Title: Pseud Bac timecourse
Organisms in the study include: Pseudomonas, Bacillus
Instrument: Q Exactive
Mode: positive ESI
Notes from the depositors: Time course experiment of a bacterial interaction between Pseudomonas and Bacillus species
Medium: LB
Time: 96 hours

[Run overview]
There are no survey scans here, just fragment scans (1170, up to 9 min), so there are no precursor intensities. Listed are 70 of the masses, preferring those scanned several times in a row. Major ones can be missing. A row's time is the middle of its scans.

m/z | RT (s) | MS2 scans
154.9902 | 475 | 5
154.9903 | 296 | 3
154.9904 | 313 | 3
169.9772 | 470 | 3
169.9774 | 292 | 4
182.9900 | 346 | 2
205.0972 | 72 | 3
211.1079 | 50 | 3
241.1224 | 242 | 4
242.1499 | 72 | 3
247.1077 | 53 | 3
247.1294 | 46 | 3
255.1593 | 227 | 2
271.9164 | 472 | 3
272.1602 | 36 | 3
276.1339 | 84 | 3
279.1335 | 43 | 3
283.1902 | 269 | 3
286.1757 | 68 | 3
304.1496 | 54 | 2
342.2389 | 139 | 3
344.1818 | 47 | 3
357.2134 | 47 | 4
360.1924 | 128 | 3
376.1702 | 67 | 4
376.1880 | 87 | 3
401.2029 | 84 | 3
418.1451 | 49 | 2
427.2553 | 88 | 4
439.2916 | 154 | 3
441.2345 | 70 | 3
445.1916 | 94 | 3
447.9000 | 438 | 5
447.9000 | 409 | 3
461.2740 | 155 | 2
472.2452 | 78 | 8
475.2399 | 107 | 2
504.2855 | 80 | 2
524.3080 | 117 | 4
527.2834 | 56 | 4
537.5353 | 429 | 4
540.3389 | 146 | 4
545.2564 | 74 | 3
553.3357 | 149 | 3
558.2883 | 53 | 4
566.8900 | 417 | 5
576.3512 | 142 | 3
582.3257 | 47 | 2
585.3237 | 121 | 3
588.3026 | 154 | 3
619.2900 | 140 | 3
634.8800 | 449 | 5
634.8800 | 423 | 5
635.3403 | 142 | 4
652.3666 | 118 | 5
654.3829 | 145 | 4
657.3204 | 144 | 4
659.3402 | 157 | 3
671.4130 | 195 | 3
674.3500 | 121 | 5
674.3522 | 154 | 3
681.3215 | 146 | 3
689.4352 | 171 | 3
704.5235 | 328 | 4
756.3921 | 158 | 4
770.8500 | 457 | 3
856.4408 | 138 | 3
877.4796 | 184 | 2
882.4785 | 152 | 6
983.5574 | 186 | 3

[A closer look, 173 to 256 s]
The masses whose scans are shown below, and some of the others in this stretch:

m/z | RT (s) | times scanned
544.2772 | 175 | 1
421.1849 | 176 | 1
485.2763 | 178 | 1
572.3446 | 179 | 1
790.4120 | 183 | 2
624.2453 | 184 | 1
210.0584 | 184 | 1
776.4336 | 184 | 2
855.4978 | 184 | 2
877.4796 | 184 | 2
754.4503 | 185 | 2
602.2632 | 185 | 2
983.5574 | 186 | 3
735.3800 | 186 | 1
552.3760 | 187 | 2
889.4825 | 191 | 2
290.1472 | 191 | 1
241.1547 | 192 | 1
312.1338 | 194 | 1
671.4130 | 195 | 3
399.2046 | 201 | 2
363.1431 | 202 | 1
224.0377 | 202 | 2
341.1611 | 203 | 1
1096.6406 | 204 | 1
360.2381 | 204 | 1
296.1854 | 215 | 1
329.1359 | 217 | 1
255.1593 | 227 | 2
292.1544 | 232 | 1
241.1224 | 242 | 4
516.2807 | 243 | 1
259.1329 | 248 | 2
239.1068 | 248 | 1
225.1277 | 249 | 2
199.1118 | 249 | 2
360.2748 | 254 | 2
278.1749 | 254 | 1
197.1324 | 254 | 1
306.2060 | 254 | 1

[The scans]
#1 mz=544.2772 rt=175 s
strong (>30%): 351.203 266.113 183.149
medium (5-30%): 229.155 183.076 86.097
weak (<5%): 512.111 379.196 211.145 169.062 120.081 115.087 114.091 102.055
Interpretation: Ion C27H38N5O7+, likely [M+H]+ of C27H37N5O7; structure open. (p = 0.92).
Fragment ions:
m/z 379.196 C18H27N4O5+
m/z 351.203 C17H27N4O4+
m/z 266.113 C12H16N3O4+
m/z 229.155 C11H21N2O3+
m/z 211.145 C11H19N2O2+
m/z 183.149 C10H19N2O+
m/z 183.076 C8H11N2O3+
m/z 120.081 C8H10N+
m/z 86.097 C5H12N+
Candidates for C27H37N5O7 [M+H]+, with the chance of each:
CCC(C)C(NC(=O)C1CCCN1C(=O)CNC(=O)C1CCC(=O)N1)C(=O)NC(Cc1ccccc1)C(=O)O (in silico), p=0.21
other, p=0.79

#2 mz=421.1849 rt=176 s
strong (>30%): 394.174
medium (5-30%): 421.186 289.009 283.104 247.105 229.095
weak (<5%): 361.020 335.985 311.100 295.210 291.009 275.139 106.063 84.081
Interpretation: Ion C21H26N4NaO4+, likely [M+Na]+ of C21H26N4O4; structure open. (p = 0.97).
Fragment ions:
m/z 421.186 precursor
m/z 394.174 C20H25N3NaO4+ loss of HCN
m/z 311.100 C15H16N2NaO4+
m/z 283.104 C14H16N2NaO3+
m/z 247.105 C11H16N2NaO3+
m/z 229.095 C11H14N2NaO2+

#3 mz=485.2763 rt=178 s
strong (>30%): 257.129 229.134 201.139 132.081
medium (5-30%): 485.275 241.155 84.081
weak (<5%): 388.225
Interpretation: The ion is C26H37N4O5+. (p = 0.98). Class: Carboxylic acids and derivatives.
Fragment ions:
m/z 485.275 precursor
m/z 257.129 C15H17N2O2+
m/z 241.155 C12H21N2O3+
m/z 229.134 C14H17N2O+
m/z 201.139 C13H17N2+
m/z 132.081 C9H10N+
m/z 84.081 C5H10N+

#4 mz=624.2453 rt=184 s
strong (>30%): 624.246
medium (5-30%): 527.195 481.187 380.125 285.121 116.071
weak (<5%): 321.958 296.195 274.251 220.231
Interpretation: Ion C29H39N5NaO7S+, likely [M+Na]+ of C29H39N5O7S; structure open. (p = 0.95).
Fragment ions:
m/z 624.246 precursor
m/z 296.195 C13H27N3NaO3+
m/z 285.121 C14H18N2NaO3+
m/z 274.251 C17H33NNa+
m/z 116.071 C5H10NO2+
Candidates for C29H39N5O7S [M+Na]+, with the chance of each:
CSCCC(NC(=O)C1CCC(=O)N1)C(=O)N1CCCC1C(=O)NC(Cc1ccccc1)C(=O)N1CCCC1C(=O)O (in silico), p=0.18
other, p=0.82

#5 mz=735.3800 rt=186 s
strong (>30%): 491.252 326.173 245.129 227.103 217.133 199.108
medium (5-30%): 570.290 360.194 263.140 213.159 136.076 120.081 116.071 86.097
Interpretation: Low-mass fragments fit 136.076 C8H10NO+, 120.081 C8H10N+, 116.071 C5H10NO2+, 86.097 C5H12N+. Formula: undetermined. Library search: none.

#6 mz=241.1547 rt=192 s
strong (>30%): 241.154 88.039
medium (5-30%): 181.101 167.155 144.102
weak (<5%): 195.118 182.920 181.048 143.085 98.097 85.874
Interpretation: The ion is C12H21N2O3+. (p = 0.99). Class: Carboxylic acids and derivatives.
Fragment ions:
m/z 241.154 precursor
m/z 167.155 C10H19N2+ loss of C2H2O3
m/z 144.102 C7H14NO2+ loss of C5H7NO
m/z 143.085 C11H11+
m/z 98.097 C6H12N+
m/z 88.039 C3H6NO2+

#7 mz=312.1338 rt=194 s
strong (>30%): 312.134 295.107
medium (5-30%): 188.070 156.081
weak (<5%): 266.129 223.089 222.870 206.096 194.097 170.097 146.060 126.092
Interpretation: Ion C17H18N3O3+, likely [M+H]+ of C17H17N3O3; structure open. (p = 0.84).
Fragment ions:
m/z 312.134 precursor
m/z 295.107 C17H15N2O3+ loss of NH3
m/z 188.070 C11H10NO2+
m/z 156.081 C11H10N+
m/z 146.060 C9H8NO+

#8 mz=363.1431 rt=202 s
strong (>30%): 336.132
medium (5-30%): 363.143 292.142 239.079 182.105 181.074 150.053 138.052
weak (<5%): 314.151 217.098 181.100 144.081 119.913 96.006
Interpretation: Ion C18H20N4NaO3+, likely [M+Na]+ of C18H20N4O3; structure open. (p = 0.93). Class: Carboxylic acids and derivatives. Another ion of the same compound would help confirm this.
Fragment ions:
m/z 363.143 precursor
m/z 336.132 C17H19N3NaO3+ loss of HCN
m/z 292.142 C16H19N3NaO+ loss of C2HNO2
m/z 239.079 C12H12N2NaO2+
m/z 182.105 C9H14N2O2+•
m/z 181.100 C14H13+
m/z 181.074 C10H10N2Na+
m/z 150.053 C6H9NNaO2+
m/z 138.052 C5H9NNaO2+

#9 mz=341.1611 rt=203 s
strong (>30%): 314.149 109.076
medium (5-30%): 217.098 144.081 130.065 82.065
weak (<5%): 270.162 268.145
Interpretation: Appears at about the same time as scan 8, and together they fit one molecule, C18H20N4O3, as [M+Na]+ there and [M+H]+ here. That would make the ion C18H21N4O3+.
Fragment ions:
m/z 314.149 C17H20N3O3+ loss of HCN
m/z 217.098 C12H13N2O2+
m/z 144.081 C10H10N+
m/z 130.065 C9H8N+
m/z 109.076 C6H9N2+
m/z 82.065 C5H8N+
Candidates for C18H20N4O3 [M+H]+, with the chance of each:
N#CCN1CCCC1C(=O)NC(Cc1c[nH]c2ccccc12)C(=O)O (in silico), p=0.22
other, p=0.78

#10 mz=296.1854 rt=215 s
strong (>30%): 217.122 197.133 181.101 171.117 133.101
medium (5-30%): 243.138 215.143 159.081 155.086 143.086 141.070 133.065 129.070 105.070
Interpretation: The ion is C16H26NO4+. (p = 0.94).
Fragment ions:
m/z 243.138 C16H19O2+ loss of 2 H2O + NH3
m/z 217.122 C14H17O2+
m/z 215.143 C15H19O+
m/z 197.133 C15H17+
m/z 181.101 C14H13+
m/z 171.117 C13H15+
m/z 159.081 C11H11O+
m/z 155.086 C12H11+
m/z 143.086 C11H11+
m/z 141.070 C11H9+
m/z 133.101 C10H13+
m/z 133.065 C9H9O+
m/z 129.070 C10H9+
m/z 105.070 C8H9+

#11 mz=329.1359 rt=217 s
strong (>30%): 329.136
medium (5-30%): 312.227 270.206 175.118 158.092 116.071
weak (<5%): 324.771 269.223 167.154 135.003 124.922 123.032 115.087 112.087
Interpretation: Low-mass fragments fit 167.154 C10H19N2+, 158.092 C6H12N3O2+, 116.071 C5H10NO2+, 115.087 C5H11N2O+, 112.087 C5H10N3+. Formula: undetermined. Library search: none.

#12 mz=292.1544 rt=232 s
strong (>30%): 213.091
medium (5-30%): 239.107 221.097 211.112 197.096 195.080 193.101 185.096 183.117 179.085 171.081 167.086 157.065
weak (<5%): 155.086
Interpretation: The ion is C16H22NO4+. (p = 1.00).
Fragment ions:
m/z 239.107 C16H15O2+ loss of 2 H2O + NH3
m/z 221.097 C16H13O+
m/z 213.091 C14H13O2+
m/z 211.112 C15H15O+
m/z 197.096 C14H13O+
m/z 195.080 C14H11O+
m/z 193.101 C15H13+
m/z 185.096 C13H13O+
m/z 183.117 C14H15+
m/z 179.085 C14H11+
m/z 171.081 C12H11O+
m/z 167.086 C13H11+
m/z 157.065 C11H9O+
m/z 155.086 C12H11+

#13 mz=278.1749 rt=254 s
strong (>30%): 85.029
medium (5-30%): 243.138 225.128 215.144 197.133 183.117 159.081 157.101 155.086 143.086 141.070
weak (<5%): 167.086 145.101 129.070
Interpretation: The ion is C16H24NO3+. (p = 1.00).
Fragment ions:
m/z 243.138 C16H19O2+ loss of H2O + NH3
m/z 225.128 C16H17O+ loss of 2 H2O + NH3
m/z 215.144 C15H19O+ loss of CH5NO2
m/z 197.133 C15H17+
m/z 183.117 C14H15+
m/z 167.086 C13H11+
m/z 159.081 C11H11O+
m/z 157.101 C12H13+
m/z 145.101 C11H13+
m/z 143.086 C11H11+
m/z 141.070 C11H9+
m/z 129.070 C10H9+
m/z 85.029 C4H5O2+

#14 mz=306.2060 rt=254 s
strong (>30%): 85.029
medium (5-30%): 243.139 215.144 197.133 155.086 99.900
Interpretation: Formula only (level 4): C18H27NO3, [M+H]+.
Fragment ions:
m/z 243.139 C16H19O2+
m/z 215.144 C15H19O+ loss of C3H9NO2
m/z 197.133 C15H17+
m/z 155.086 C12H11+
m/z 85.029 C4H5O2+

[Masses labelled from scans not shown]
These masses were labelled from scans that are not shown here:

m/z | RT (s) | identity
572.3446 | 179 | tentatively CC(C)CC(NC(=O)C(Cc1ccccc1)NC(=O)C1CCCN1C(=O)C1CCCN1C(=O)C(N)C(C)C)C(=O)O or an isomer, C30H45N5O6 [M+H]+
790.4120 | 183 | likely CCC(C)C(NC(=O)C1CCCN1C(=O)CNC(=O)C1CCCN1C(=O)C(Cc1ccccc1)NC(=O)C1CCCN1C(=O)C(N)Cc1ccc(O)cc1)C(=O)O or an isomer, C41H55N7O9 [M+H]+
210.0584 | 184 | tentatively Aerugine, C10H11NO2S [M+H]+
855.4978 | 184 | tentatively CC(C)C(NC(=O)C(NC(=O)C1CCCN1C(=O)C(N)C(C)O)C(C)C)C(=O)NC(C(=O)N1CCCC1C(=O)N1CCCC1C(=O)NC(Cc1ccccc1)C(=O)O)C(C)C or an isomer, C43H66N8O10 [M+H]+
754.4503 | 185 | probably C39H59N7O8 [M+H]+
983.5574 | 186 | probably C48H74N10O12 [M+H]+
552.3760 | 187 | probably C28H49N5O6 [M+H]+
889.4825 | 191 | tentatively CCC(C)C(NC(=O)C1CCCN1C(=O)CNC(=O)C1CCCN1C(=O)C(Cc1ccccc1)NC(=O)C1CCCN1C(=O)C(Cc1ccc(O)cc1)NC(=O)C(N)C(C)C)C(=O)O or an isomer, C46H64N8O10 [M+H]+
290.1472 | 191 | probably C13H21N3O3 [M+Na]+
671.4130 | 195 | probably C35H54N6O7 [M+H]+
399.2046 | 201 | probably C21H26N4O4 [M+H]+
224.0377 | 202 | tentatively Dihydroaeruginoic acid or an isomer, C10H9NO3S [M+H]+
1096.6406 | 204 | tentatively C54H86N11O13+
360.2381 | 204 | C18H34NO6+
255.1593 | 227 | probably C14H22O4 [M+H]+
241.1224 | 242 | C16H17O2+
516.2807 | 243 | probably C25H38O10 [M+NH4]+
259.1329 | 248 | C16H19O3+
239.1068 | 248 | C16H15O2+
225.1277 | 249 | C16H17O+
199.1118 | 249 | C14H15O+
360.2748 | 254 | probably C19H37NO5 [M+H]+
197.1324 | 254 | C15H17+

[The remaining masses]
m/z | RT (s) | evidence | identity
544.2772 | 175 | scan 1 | probably C27H37N5O7 [M+H]+
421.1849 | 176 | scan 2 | probably C21H26N4O4 [M+Na]+
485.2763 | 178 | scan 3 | C26H37N4O5+
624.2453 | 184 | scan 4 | probably C29H39N5O7S [M+Na]+
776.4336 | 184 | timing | probably [M+Na]+ of the molecule that gives 754.4503 (C39H59N7O8)
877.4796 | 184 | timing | probably [M+Na]+ of the molecule that gives 855.4978 (C43H66N8O10)
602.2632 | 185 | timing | probably [M+H]+ of the molecule that gives 624.2453 (C29H39N5O7S)
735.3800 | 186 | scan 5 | unknown
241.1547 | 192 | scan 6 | C12H21N2O3+
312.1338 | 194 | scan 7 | probably C17H17N3O3 [M+H]+
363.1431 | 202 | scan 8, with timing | probably [M+Na]+ of the molecule that gives 341.1611 (C18H20N4O3)
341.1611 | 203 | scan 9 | probably C18H20N4O3 [M+H]+
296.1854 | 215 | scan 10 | C16H26NO4+
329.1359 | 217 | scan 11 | unknown
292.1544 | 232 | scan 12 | C16H22NO4+
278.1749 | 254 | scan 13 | C16H24NO3+
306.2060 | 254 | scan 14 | probably C18H27NO3 [M+H]+

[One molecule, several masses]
- At 184 s, 2 masses probably come from one molecule, C29H39N5O7S: 624.2453 [M+Na]+ and 602.2632 [M+H]+.
- At 184 s, 2 masses probably come from one molecule, tentatively CC(C)C(NC(=O)C(NC(=O)C1CCCN1C(=O)C(N)C(C)O)C(C)C)C(=O)NC(C(=O)N1CCCC1C(=O)N1CCCC1C(=O)NC(Cc1ccccc1)C(=O)O)C(C)C or an isomer (C43H66N8O10): 855.4978 [M+H]+ and 877.4796 [M+Na]+.
- At 185 s, 2 masses probably come from one molecule, C39H59N7O8: 754.4503 [M+H]+ and 776.4336 [M+Na]+.
- At 203 s, 2 masses probably come from one molecule, C18H20N4O3: 341.1611 [M+H]+ and 363.1431 [M+Na]+.